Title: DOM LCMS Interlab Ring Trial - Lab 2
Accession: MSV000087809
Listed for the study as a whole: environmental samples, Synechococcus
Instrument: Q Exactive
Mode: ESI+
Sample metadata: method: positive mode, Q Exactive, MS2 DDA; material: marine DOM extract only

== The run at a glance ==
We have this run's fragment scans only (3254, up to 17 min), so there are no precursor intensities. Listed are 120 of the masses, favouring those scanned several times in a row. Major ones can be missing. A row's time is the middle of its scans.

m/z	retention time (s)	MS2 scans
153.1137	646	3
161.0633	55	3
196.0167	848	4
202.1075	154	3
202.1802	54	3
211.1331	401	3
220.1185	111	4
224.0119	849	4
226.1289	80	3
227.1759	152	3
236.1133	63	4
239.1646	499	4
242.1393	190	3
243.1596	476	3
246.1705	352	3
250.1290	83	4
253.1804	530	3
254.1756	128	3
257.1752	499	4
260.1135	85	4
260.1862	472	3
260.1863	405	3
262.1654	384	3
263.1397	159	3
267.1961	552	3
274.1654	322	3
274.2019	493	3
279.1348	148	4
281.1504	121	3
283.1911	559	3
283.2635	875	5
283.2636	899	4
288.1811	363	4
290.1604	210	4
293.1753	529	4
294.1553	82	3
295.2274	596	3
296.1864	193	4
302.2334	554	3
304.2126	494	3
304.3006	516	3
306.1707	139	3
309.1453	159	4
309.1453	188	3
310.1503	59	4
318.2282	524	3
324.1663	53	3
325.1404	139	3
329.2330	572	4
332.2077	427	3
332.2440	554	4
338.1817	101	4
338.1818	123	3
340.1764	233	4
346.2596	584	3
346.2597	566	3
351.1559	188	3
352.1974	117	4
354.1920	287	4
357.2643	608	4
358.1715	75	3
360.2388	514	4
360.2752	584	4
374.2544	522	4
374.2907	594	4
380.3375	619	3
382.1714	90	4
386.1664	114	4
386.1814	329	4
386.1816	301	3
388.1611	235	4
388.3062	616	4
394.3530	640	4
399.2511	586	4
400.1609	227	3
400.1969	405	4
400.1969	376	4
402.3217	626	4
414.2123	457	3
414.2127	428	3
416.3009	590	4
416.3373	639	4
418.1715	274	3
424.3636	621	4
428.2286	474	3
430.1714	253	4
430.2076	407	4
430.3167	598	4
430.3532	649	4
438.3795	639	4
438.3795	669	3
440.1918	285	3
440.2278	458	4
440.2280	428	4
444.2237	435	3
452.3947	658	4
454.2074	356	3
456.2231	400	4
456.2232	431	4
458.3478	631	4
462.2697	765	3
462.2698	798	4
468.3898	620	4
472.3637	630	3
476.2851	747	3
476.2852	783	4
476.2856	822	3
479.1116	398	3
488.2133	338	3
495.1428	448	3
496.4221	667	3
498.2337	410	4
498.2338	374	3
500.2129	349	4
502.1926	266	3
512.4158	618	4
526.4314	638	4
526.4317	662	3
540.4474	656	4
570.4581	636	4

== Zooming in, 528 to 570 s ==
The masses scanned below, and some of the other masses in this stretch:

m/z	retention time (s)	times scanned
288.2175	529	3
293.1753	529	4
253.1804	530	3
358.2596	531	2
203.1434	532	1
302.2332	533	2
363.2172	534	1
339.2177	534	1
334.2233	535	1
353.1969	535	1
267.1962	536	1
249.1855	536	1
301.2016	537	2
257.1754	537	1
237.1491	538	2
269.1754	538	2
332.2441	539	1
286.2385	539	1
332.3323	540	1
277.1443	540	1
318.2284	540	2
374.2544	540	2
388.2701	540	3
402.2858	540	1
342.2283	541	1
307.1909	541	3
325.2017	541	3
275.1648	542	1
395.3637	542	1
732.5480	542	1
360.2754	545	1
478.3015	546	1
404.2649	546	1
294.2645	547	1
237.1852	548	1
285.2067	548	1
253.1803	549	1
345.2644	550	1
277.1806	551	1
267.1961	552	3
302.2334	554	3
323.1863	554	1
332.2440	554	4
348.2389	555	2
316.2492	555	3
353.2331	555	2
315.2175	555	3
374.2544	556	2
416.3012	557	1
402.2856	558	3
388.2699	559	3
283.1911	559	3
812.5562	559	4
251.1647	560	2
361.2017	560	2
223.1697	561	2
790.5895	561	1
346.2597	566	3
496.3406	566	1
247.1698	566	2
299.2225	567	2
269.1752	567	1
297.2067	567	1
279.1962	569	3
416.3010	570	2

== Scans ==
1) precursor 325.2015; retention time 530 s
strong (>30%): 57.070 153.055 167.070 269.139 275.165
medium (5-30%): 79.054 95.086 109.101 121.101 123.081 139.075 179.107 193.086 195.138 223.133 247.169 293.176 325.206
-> The ion is C18H29O5+.
Fragment ions:
- 57.070 = C4H9+
- 79.054 = C6H7+
- 95.086 = C7H11+
- 109.101 = C8H13+
- 121.101 = C9H13+
- 139.075 = C8H11O2+
- 153.055 = C8H9O3+
- 167.070 = C9H11O3+
- 179.107 = C11H15O2+
- 193.086 = C11H13O3+
- 195.138 = C12H19O2+
- 223.133 = C13H19O3+
- 247.169 = C16H23O2+
- 269.139 = C14H21O5+
- 275.165 = C17H23O3+
- 293.176 = C17H25O4+

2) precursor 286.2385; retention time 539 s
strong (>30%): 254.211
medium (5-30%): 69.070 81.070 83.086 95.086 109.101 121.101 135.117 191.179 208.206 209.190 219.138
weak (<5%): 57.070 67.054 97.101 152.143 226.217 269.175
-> Ion C16H32NO3+, likely [M+H]+ of C16H31NO3; structure open.
Fragment ions:
- 67.054 = C5H7+
- 69.070 = C5H9+
- 81.070 = C6H9+
- 83.086 = C6H11+
- 95.086 = C7H11+
- 97.101 = C7H13+
- 109.101 = C8H13+
- 121.101 = C9H13+
- 135.117 = C10H15+
- 152.143 = C10H18N+
- 191.179 = C14H23+
- 208.206 = C14H26N+
- 209.190 = C14H25O+
- 226.217 = C14H28NO+
- 254.211 = C15H28NO2+

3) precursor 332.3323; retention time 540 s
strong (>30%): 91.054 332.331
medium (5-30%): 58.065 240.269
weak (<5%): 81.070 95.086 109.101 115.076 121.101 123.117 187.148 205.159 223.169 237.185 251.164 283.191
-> Benzyl-dimethyl-tetradecylammonium, CCCCCCCCCCCCCC[N+](C)(C)Cc1ccccc1 or a close isomer (C23H42N, [M]+).
Fragment ions:
- 58.065 = C3H8N+
- 81.070 = C6H9+
- 91.054 = C7H7+
- 95.086 = C7H11+
- 109.101 = C8H13+
- 240.269 = C16H34N+
- 332.331 = C23H42N+ (precursor)

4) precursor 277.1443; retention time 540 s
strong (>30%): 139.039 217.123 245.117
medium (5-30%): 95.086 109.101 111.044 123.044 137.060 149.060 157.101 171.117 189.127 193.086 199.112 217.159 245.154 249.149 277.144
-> The ion is C16H21O4+.
Fragment ions:
- 95.086 = C7H11+
- 109.101 = C8H13+
- 111.044 = C6H7O2+
- 123.044 = C7H7O2+
- 137.060 = C8H9O2+
- 139.039 = C7H7O3+
- 149.060 = C9H9O2+
- 157.101 = C12H13+
- 171.117 = C13H15+
- 189.127 = C13H17O+
- 193.086 = C11H13O3+
- 199.112 = C14H15O+
- 217.123 = C14H17O2+
- 245.117 = C15H17O3+
- 249.149 = C15H21O3+
- 277.144 = C16H21O4+ (precursor)

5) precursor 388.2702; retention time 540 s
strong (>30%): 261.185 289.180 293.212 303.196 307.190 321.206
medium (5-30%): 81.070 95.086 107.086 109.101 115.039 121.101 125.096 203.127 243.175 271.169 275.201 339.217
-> Ion C20H38NO6+, likely [M+NH4]+ of C20H34O6; structure open.
Fragment ions:
- 81.070 = C6H9+
- 95.086 = C7H11+
- 107.086 = C8H11+
- 109.101 = C8H13+
- 115.039 = C5H7O3+
- 121.101 = C9H13+
- 125.096 = C8H13O+
- 203.127 = C10H19O4+
- 243.175 = C17H23O+
- 261.185 = C17H25O2+
- 271.169 = C18H23O2+
- 275.201 = C18H27O2+
- 289.180 = C18H25O3+
- 293.212 = C18H29O3+
- 303.196 = C19H27O3+
- 307.190 = C18H27O4+
- 321.206 = C19H29O4+
- 339.217 = C19H31O5+

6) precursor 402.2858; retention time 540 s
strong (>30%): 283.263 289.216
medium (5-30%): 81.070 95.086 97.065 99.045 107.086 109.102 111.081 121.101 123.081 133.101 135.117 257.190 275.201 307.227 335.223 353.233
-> Ion C21H40NO6+, likely [M+NH4]+ of C21H36O6; structure open.
Fragment ions:
- 81.070 = C6H9+
- 95.086 = C7H11+
- 97.065 = C6H9O+
- 99.045 = C5H7O2+
- 107.086 = C8H11+
- 109.102 = C8H13+
- 111.081 = C7H11O+
- 121.101 = C9H13+
- 133.101 = C10H13+
- 135.117 = C10H15+
- 257.190 = C18H25O+
- 275.201 = C18H27O2+
- 283.263 = C18H35O2+
- 289.216 = C19H29O2+
- 307.227 = C19H31O3+
- 335.223 = C20H31O4+
- 353.233 = C20H33O5+

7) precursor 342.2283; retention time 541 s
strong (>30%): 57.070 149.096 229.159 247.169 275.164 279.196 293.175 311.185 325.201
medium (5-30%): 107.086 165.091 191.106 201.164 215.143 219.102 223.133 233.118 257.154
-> Ion C18H32NO5+, likely [M+NH4]+ of C18H28O5; structure open.
Fragment ions:
- 57.070 = C4H9+
- 107.086 = C8H11+
- 149.096 = C10H13O+
- 165.091 = C10H13O2+
- 201.164 = C15H21+
- 215.143 = C15H19O+
- 223.133 = C13H19O3+
- 229.159 = C16H21O+
- 247.169 = C16H23O2+
- 257.154 = C17H21O2+
- 275.164 = C17H23O3+
- 279.196 = C17H27O3+
- 293.175 = C17H25O4+
- 311.185 = C17H27O5+
- 325.201 = C18H29O5+

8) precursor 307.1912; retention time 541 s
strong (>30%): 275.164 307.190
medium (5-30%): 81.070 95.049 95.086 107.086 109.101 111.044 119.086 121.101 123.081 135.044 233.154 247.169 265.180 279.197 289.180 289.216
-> Appears at about the same time as scan 7, and the two masses fit one molecule, C18H28O5, as [M+NH4]+ there and [M+H-H2O]+ here. So this ion is probably C18H27O4+.
Fragment ions:
- 81.070 = C6H9+
- 95.049 = C6H7O+
- 95.086 = C7H11+
- 107.086 = C8H11+
- 109.101 = C8H13+
- 111.044 = C6H7O2+
- 119.086 = C9H11+
- 121.101 = C9H13+
- 135.044 = C8H7O2+
- 233.154 = C15H21O2+
- 247.169 = C16H23O2+
- 265.180 = C16H25O3+
- 275.164 = C17H23O3+
- 279.197 = C17H27O3+
- 289.180 = C18H25O3+
- 307.190 = C18H27O4+ (precursor)

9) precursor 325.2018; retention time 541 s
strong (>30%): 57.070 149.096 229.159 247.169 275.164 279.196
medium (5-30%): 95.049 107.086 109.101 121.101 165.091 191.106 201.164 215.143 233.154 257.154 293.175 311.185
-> Appears at about the same time as scan 7, and the two masses fit one molecule, C18H28O5, as [M+NH4]+ there and [M+H]+ here. That would make the ion C18H29O5+.
Fragment ions:
- 57.070 = C4H9+
- 95.049 = C6H7O+
- 107.086 = C8H11+
- 109.101 = C8H13+
- 121.101 = C9H13+
- 149.096 = C10H13O+
- 165.091 = C10H13O2+
- 191.106 = C12H15O2+
- 201.164 = C15H21+
- 215.143 = C15H19O+
- 229.159 = C16H21O+
- 233.154 = C15H21O2+
- 247.169 = C16H23O2+
- 257.154 = C17H21O2+
- 275.164 = C17H23O3+
- 279.196 = C17H27O3+
- 293.175 = C17H25O4+
- 311.185 = C17H27O5+

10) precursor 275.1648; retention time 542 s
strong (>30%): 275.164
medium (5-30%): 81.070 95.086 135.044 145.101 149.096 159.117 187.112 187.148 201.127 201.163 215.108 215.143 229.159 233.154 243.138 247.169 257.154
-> The ion is C17H23O3+.
Fragment ions:
- 81.070 = C6H9+
- 95.086 = C7H11+
- 135.044 = C8H7O2+
- 145.101 = C11H13+
- 149.096 = C10H13O+
- 159.117 = C12H15+
- 187.112 = C13H15O+
- 187.148 = C14H19+
- 201.127 = C14H17O+
- 201.163 = C15H21+
- 215.108 = C14H15O2+
- 215.143 = C15H19O+
- 229.159 = C16H21O+
- 233.154 = C15H21O2+
- 243.138 = C16H19O2+
- 247.169 = C16H23O2+
- 257.154 = C17H21O2+
- 275.164 = C17H23O3+ (precursor)

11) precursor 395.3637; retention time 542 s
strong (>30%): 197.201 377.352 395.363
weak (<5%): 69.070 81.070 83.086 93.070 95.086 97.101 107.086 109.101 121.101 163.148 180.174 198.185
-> Tentative composition C24H47N2O2+.
Fragment ions:
- 180.174 = C12H22N+
- 197.201 = C12H25N2+
- 198.185 = C12H24NO+
- 377.352 = C24H45N2O+
- 395.363 = C24H47N2O2+ (precursor)

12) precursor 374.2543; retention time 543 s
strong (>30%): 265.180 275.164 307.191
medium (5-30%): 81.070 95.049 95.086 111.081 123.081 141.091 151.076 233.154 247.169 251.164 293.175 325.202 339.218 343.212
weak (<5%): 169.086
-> Ion C19H36NO6+, likely [M+NH4]+ of C19H32O6; structure open.
Fragment ions:
- 81.070 = C6H9+
- 95.049 = C6H7O+
- 95.086 = C7H11+
- 111.081 = C7H11O+
- 141.091 = C8H13O2+
- 151.076 = C9H11O2+
- 169.086 = C9H13O3+
- 247.169 = C16H23O2+
- 265.180 = C16H25O3+
- 275.164 = C17H23O3+
- 293.175 = C17H25O4+
- 307.191 = C18H27O4+
- 325.202 = C18H29O5+
- 339.218 = C19H31O5+
- 343.212 = C18H31O6+

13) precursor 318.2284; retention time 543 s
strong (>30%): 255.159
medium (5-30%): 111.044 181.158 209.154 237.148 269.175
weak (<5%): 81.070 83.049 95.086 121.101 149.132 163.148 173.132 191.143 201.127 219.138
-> The ion is C16H32NO5+.
Fragment ions:
- 111.044 = C6H7O2+
- 163.148 = C12H19+
- 181.158 = C12H21O+
- 209.154 = C13H21O2+
- 219.138 = C14H19O2+
- 237.148 = C14H21O3+
- 255.159 = C14H23O4+
- 269.175 = C15H25O4+

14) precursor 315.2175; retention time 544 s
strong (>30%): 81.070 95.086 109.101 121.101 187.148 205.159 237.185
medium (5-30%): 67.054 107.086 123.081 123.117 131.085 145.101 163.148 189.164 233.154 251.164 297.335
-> Ion C17H31O5+, likely [M+H]+ of C17H30O5; structure open.
Fragment ions:
- 67.054 = C5H7+
- 81.070 = C6H9+
- 95.086 = C7H11+
- 107.086 = C8H11+
- 109.101 = C8H13+
- 121.101 = C9H13+
- 123.117 = C9H15+
- 131.085 = C10H11+
- 145.101 = C11H13+
- 163.148 = C12H19+
- 187.148 = C14H19+
- 189.164 = C14H21+
- 205.159 = C14H21O+
- 233.154 = C15H21O2+
- 237.185 = C15H25O2+
- 251.164 = C15H23O3+

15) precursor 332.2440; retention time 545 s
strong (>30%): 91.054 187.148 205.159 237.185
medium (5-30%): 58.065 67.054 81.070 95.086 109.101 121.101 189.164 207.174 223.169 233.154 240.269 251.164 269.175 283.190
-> Comes out with scan 14, and the two masses fit one molecule, C17H30O5, as [M+H]+ there and [M+NH4]+ here. So this ion is probably C17H34NO5+.
Fragment ions:
- 67.054 = C5H7+
- 81.070 = C6H9+
- 91.054 = C7H7+
- 95.086 = C7H11+
- 109.101 = C8H13+
- 121.101 = C9H13+
- 187.148 = C14H19+
- 189.164 = C14H21+
- 205.159 = C14H21O+
- 207.174 = C14H23O+
- 223.169 = C14H23O2+
- 233.154 = C15H21O2+
- 237.185 = C15H25O2+
- 251.164 = C15H23O3+
- 269.175 = C15H25O4+
- 283.190 = C16H27O4+

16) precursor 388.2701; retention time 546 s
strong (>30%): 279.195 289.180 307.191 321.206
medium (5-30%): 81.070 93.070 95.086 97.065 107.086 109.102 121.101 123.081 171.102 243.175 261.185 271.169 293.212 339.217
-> Ion C20H38NO6+, likely [M+NH4]+ of C20H34O6; structure open.
Fragment ions:
- 81.070 = C6H9+
- 93.070 = C7H9+
- 95.086 = C7H11+
- 97.065 = C6H9O+
- 107.086 = C8H11+
- 109.102 = C8H13+
- 121.101 = C9H13+
- 171.102 = C9H15O3+
- 243.175 = C17H23O+
- 261.185 = C17H25O2+
- 271.169 = C18H23O2+
- 279.195 = C17H27O3+
- 289.180 = C18H25O3+
- 293.212 = C18H29O3+
- 307.191 = C18H27O4+
- 321.206 = C19H29O4+
- 339.217 = C19H31O5+

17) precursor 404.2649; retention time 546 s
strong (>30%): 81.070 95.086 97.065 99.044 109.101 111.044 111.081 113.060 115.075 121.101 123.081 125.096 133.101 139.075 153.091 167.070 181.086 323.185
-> Ion C20H38NO7+, likely [M+NH4]+ of C20H34O7; structure open.
Fragment ions:
- 81.070 = C6H9+
- 95.086 = C7H11+
- 97.065 = C6H9O+
- 99.044 = C5H7O2+
- 109.101 = C8H13+
- 111.044 = C6H7O2+
- 111.081 = C7H11O+
- 113.060 = C6H9O2+
- 115.075 = C6H11O2+
- 121.101 = C9H13+
- 125.096 = C8H13O+
- 133.101 = C10H13+
- 139.075 = C8H11O2+
- 153.091 = C9H13O2+
- 167.070 = C9H11O3+
- 181.086 = C10H13O3+
- 323.185 = C18H27O5+

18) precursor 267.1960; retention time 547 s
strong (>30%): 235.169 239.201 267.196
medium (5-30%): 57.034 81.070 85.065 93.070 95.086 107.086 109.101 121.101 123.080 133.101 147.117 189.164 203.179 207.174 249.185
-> The ion is C16H27O3+.
Fragment ions:
- 57.034 = C3H5O+
- 81.070 = C6H9+
- 85.065 = C5H9O+
- 93.070 = C7H9+
- 95.086 = C7H11+
- 107.086 = C8H11+
- 109.101 = C8H13+
- 121.101 = C9H13+
- 133.101 = C10H13+
- 147.117 = C11H15+
- 189.164 = C14H21+
- 203.179 = C15H23+
- 207.174 = C14H23O+
- 235.169 = C15H23O2+
- 239.201 = C15H27O2+
- 249.185 = C16H25O2+
- 267.196 = C16H27O3+ (precursor)

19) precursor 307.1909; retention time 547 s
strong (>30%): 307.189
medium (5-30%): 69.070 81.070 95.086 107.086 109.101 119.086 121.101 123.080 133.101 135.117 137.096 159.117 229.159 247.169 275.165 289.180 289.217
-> Elutes with scan 7, and the two masses fit one molecule, C18H28O5, as [M+NH4]+ there and [M+H-H2O]+ here. So this ion is probably C18H27O4+.
Fragment ions:
- 69.070 = C5H9+
- 81.070 = C6H9+
- 95.086 = C7H11+
- 107.086 = C8H11+
- 109.101 = C8H13+
- 119.086 = C9H11+
- 121.101 = C9H13+
- 133.101 = C10H13+
- 135.117 = C10H15+
- 137.096 = C9H13O+
- 159.117 = C12H15+
- 229.159 = C16H21O+
- 247.169 = C16H23O2+
- 275.165 = C17H23O3+
- 289.180 = C18H25O3+
- 307.189 = C18H27O4+ (precursor)

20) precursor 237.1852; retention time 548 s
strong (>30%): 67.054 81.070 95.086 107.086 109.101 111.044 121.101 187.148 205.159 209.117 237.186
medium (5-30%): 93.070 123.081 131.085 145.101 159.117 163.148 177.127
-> The ion is C15H25O2+.
Fragment ions:
- 67.054 = C5H7+
- 81.070 = C6H9+
- 93.070 = C7H9+
- 95.086 = C7H11+
- 107.086 = C8H11+
- 109.101 = C8H13+
- 111.044 = C6H7O2+
- 121.101 = C9H13+
- 159.117 = C12H15+
- 163.148 = C12H19+
- 177.127 = C12H17O+
- 187.148 = C14H19+
- 205.159 = C14H21O+
- 237.186 = C15H25O2+ (precursor)

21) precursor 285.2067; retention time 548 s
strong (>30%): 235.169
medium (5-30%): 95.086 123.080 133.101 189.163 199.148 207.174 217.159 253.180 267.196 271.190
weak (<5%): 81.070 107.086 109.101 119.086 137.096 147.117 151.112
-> Ion C16H29O4+, likely [M+H]+ of C16H28O4; structure open.
Fragment ions:
- 81.070 = C6H9+
- 95.086 = C7H11+
- 109.101 = C8H13+
- 119.086 = C9H11+
- 133.101 = C10H13+
- 137.096 = C9H13O+
- 151.112 = C10H15O+
- 189.163 = C14H21+
- 199.148 = C15H19+
- 207.174 = C14H23O+
- 217.159 = C15H21O+
- 235.169 = C15H23O2+
- 253.180 = C15H25O3+
- 267.196 = C16H27O3+
- 271.190 = C15H27O4+

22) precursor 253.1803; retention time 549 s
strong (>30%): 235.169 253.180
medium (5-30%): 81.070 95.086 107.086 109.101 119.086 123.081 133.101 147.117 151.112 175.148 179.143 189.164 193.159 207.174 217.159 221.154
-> The ion is C15H25O3+.
Fragment ions:
- 81.070 = C6H9+
- 95.086 = C7H11+
- 107.086 = C8H11+
- 109.101 = C8H13+
- 119.086 = C9H11+
- 133.101 = C10H13+
- 147.117 = C11H15+
- 151.112 = C10H15O+
- 175.148 = C13H19+
- 179.143 = C12H19O+
- 189.164 = C14H21+
- 193.159 = C13H21O+
- 207.174 = C14H23O+
- 217.159 = C15H21O+
- 221.154 = C14H21O2+
- 235.169 = C15H23O2+
- 253.180 = C15H25O3+ (precursor)

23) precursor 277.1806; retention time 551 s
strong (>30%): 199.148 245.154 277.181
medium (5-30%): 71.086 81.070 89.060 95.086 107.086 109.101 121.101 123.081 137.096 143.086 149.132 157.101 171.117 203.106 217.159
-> The ion is C17H25O3+.
Fragment ions:
- 71.086 = C5H11+
- 81.070 = C6H9+
- 95.086 = C7H11+
- 107.086 = C8H11+
- 109.101 = C8H13+
- 121.101 = C9H13+
- 137.096 = C9H13O+
- 143.086 = C11H11+
- 149.132 = C11H17+
- 157.101 = C12H13+
- 171.117 = C13H15+
- 199.148 = C15H19+
- 203.106 = C13H15O2+
- 217.159 = C15H21O+
- 245.154 = C16H21O2+
- 277.181 = C17H25O3+ (precursor)

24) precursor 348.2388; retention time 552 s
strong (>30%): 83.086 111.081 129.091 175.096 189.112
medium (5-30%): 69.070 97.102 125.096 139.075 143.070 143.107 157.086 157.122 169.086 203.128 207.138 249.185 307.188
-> Ion C17H34NO6+, likely [M+NH4]+ of C17H30O6; structure open. Likely class: Fatty Acyls.
Candidates for C17H30O6 [M+NH4]+, with the chance of each:
- O=C(O)CCCCCCCOC(=O)CCCCCCCC(=O)O (in silico), p=11%
- something else, p=89%
Fragment ions:
- 69.070 = C5H9+
- 83.086 = C6H11+
- 97.102 = C7H13+
- 111.081 = C7H11O+
- 125.096 = C8H13O+
- 129.091 = C7H13O2+
- 139.075 = C8H11O2+
- 143.070 = C7H11O3+
- 143.107 = C8H15O2+
- 157.086 = C8H13O3+
- 157.122 = C9H17O2+
- 169.086 = C9H13O3+
- 175.096 = C8H15O4+
- 189.112 = C9H17O4+
- 203.128 = C10H19O4+
- 249.185 = C16H25O2+

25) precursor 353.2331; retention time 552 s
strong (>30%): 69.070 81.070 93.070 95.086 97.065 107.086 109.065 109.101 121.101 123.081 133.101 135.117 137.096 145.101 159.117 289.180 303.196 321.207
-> The ion is C20H33O5+.
Fragment ions:
- 69.070 = C5H9+
- 81.070 = C6H9+
- 93.070 = C7H9+
- 95.086 = C7H11+
- 97.065 = C6H9O+
- 107.086 = C8H11+
- 109.065 = C7H9O+
- 109.101 = C8H13+
- 121.101 = C9H13+
- 133.101 = C10H13+
- 135.117 = C10H15+
- 137.096 = C9H13O+
- 145.101 = C11H13+
- 159.117 = C12H15+
- 289.180 = C18H25O3+
- 303.196 = C19H27O3+
- 321.207 = C19H29O4+

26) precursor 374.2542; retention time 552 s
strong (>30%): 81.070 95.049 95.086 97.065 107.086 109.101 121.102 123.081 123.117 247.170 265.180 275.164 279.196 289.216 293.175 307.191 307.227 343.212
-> Ion C19H36NO6+, likely [M+NH4]+ of C19H32O6; structure open.
Fragment ions:
- 81.070 = C6H9+
- 95.049 = C6H7O+
- 95.086 = C7H11+
- 97.065 = C6H9O+
- 107.086 = C8H11+
- 109.101 = C8H13+
- 121.102 = C9H13+
- 123.117 = C9H15+
- 247.170 = C16H23O2+
- 265.180 = C16H25O3+
- 275.164 = C17H23O3+
- 279.196 = C17H27O3+
- 293.175 = C17H25O4+
- 307.191 = C18H27O4+
- 343.212 = C18H31O6+

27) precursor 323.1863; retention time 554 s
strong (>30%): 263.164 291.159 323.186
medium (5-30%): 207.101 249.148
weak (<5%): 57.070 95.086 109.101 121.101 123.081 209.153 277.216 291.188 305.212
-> Ion C18H27O5+, likely [M+H]+ of C18H26O5; structure open.
Fragment ions:
- 207.101 = C12H15O3+
- 249.148 = C15H21O3+
- 263.164 = C16H23O3+
- 291.159 = C17H23O4+
- 323.186 = C18H27O5+ (precursor)

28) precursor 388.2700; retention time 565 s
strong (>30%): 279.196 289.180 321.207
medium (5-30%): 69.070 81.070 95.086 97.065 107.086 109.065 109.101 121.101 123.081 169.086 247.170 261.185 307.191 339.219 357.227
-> Ion C20H38NO6+, likely [M+NH4]+ of C20H34O6; structure open.
Fragment ions:
- 69.070 = C5H9+
- 81.070 = C6H9+
- 95.086 = C7H11+
- 97.065 = C6H9O+
- 107.086 = C8H11+
- 109.065 = C7H9O+
- 109.101 = C8H13+
- 121.101 = C9H13+
- 169.086 = C9H13O3+
- 261.185 = C17H25O2+
- 279.196 = C17H27O3+
- 289.180 = C18H25O3+
- 307.191 = C18H27O4+
- 321.207 = C19H29O4+
- 357.227 = C19H33O6+

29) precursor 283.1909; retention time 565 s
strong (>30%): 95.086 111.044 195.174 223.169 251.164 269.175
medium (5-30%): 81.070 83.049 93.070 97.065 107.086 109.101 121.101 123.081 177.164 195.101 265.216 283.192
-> The ion is C16H27O4+.
Fragment ions:
- 81.070 = C6H9+
- 83.049 = C5H7O+
- 93.070 = C7H9+
- 95.086 = C7H11+
- 97.065 = C6H9O+
- 107.086 = C8H11+
- 109.101 = C8H13+
- 111.044 = C6H7O2+
- 121.101 = C9H13+
- 177.164 = C13H21+
- 195.101 = C11H15O3+
- 195.174 = C13H23O+
- 223.169 = C14H23O2+
- 251.164 = C15H23O3+
- 269.175 = C15H25O4+
- 283.192 = C16H27O4+ (precursor)

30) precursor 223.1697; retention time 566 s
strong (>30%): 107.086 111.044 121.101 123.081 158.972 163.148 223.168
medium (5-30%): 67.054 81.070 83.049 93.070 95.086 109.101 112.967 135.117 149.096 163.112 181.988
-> The ion is C14H23O2+.
Fragment ions:
- 67.054 = C5H7+
- 81.070 = C6H9+
- 83.049 = C5H7O+
- 93.070 = C7H9+
- 95.086 = C7H11+
- 107.086 = C8H11+
- 109.101 = C8H13+
- 111.044 = C6H7O2+
- 121.101 = C9H13+
- 135.117 = C10H15+
- 149.096 = C10H13O+
- 163.112 = C11H15O+
- 163.148 = C12H19+
- 223.168 = C14H23O2+ (precursor)

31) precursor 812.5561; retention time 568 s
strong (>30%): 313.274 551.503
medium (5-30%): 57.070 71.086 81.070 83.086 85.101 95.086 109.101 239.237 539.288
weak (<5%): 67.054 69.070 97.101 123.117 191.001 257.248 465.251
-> [M+NH4]+ of SQDG 16:0_16:0, C41H78O12S (rule-based lipid annotation).
Fragment ions:
- 57.070 = C4H9+
- 69.070 = C5H9+
- 71.086 = C5H11+
- 81.070 = C6H9+
- 83.086 = C6H11+
- 85.101 = C6H13+
- 95.086 = C7H11+
- 97.101 = C7H13+
- 109.101 = C8H13+
- 123.117 = C9H15+
- 239.237 = C16H31O+
- 313.274 = C19H37O3+
- 539.288 = C25H47O10S+
- 551.503 = C35H67O4+

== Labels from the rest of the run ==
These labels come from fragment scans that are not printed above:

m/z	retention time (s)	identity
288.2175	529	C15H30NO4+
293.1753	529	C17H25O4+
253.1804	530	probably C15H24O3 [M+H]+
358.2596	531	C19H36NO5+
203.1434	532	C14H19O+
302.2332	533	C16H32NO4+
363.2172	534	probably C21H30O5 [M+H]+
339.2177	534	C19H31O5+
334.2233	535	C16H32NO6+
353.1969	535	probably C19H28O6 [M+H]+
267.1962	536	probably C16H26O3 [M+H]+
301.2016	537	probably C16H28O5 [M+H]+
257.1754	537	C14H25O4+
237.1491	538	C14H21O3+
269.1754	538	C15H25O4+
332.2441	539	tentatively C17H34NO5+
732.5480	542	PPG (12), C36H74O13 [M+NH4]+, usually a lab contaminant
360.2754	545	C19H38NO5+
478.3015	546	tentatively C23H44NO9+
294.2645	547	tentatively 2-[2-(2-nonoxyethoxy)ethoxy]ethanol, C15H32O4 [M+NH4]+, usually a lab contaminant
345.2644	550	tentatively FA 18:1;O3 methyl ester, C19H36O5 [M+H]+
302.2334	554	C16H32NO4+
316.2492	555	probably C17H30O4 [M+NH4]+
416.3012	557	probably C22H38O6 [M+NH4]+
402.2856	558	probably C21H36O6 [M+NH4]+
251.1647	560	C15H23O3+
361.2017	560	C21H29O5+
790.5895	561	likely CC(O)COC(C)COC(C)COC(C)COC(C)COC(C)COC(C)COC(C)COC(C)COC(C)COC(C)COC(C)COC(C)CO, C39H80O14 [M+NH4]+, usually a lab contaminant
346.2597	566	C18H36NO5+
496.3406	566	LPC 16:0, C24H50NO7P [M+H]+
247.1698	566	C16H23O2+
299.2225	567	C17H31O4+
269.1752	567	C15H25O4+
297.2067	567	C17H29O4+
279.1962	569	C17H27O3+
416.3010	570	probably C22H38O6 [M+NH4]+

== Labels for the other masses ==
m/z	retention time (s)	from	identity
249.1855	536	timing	probably [M+H-H2O]+ of the molecule that gives 267.1962 (C16H26O3)
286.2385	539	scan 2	probably C16H31NO3 [M+H]+
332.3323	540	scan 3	Benzyl-dimethyl-tetradecylammonium or an isomer, C23H42N [M]+, usually a lab contaminant
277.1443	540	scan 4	C16H21O4+
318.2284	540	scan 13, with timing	probably [M+NH4]+ of the molecule that gives 301.2016 (C16H28O5)
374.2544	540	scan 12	probably C19H32O6 [M+NH4]+
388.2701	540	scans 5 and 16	probably C20H34O6 [M+NH4]+
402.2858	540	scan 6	probably C21H36O6 [M+NH4]+
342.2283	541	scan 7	probably C18H28O5 [M+NH4]+
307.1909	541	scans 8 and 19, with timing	probably [M+H-H2O]+ of the molecule that gives 342.2283 (C18H28O5)
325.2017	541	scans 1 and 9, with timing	probably [M+H]+ of the molecule that gives 342.2283 (C18H28O5)
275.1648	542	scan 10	C17H23O3+
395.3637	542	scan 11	tentatively C24H47N2O2+
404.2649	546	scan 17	probably C20H34O7 [M+NH4]+
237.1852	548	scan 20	C15H25O2+
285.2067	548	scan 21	probably C16H28O4 [M+H]+
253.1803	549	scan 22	C15H25O3+
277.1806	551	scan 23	C17H25O3+
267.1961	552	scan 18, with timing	probably [M+H-H2O]+ of the molecule that gives 285.2067 (C16H28O4)
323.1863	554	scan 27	probably C18H26O5 [M+H]+
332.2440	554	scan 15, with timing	probably [M+NH4]+ of the molecule that gives 315.2175 (C17H30O5)
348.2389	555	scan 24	probably C17H30O6 [M+NH4]+
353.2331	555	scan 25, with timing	probably [M+H-H2O]+ of the molecule that gives 388.2699 (C20H34O6)
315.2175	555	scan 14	probably C17H30O5 [M+H]+
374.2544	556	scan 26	probably C19H32O6 [M+NH4]+
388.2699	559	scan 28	probably C20H34O6 [M+NH4]+
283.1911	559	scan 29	C16H27O4+
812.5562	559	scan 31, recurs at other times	SQDG 16:0_16:0, C41H78O12S [M+NH4]+ (perhaps background, or a peak's tail)
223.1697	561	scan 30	C14H23O2+

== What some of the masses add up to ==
- At 536 s, 2 masses probably come from one molecule, C16H26O3: 267.1962 [M+H]+ and 249.1855 [M+H-H2O]+.
- At 537 s, 2 masses probably come from one molecule, C16H28O5: 301.2016 [M+H]+ and 318.2284 [M+NH4]+.
- At 541 s, 3 masses probably come from one molecule, C18H28O5: 342.2283 [M+NH4]+, 325.2017 [M+H]+ and 307.1909 [M+H-H2O]+.
- At 548 s, 2 masses probably come from one molecule, C16H28O4: 285.2067 [M+H]+ and 267.1961 [M+H-H2O]+.
- At 555 s, 2 masses probably come from one molecule, C17H30O5: 315.2175 [M+H]+ and 332.2440 [M+NH4]+.
- At 559 s, 2 masses probably come from one molecule, C20H34O6: 388.2699 [M+NH4]+ and 353.2331 [M+H-H2O]+.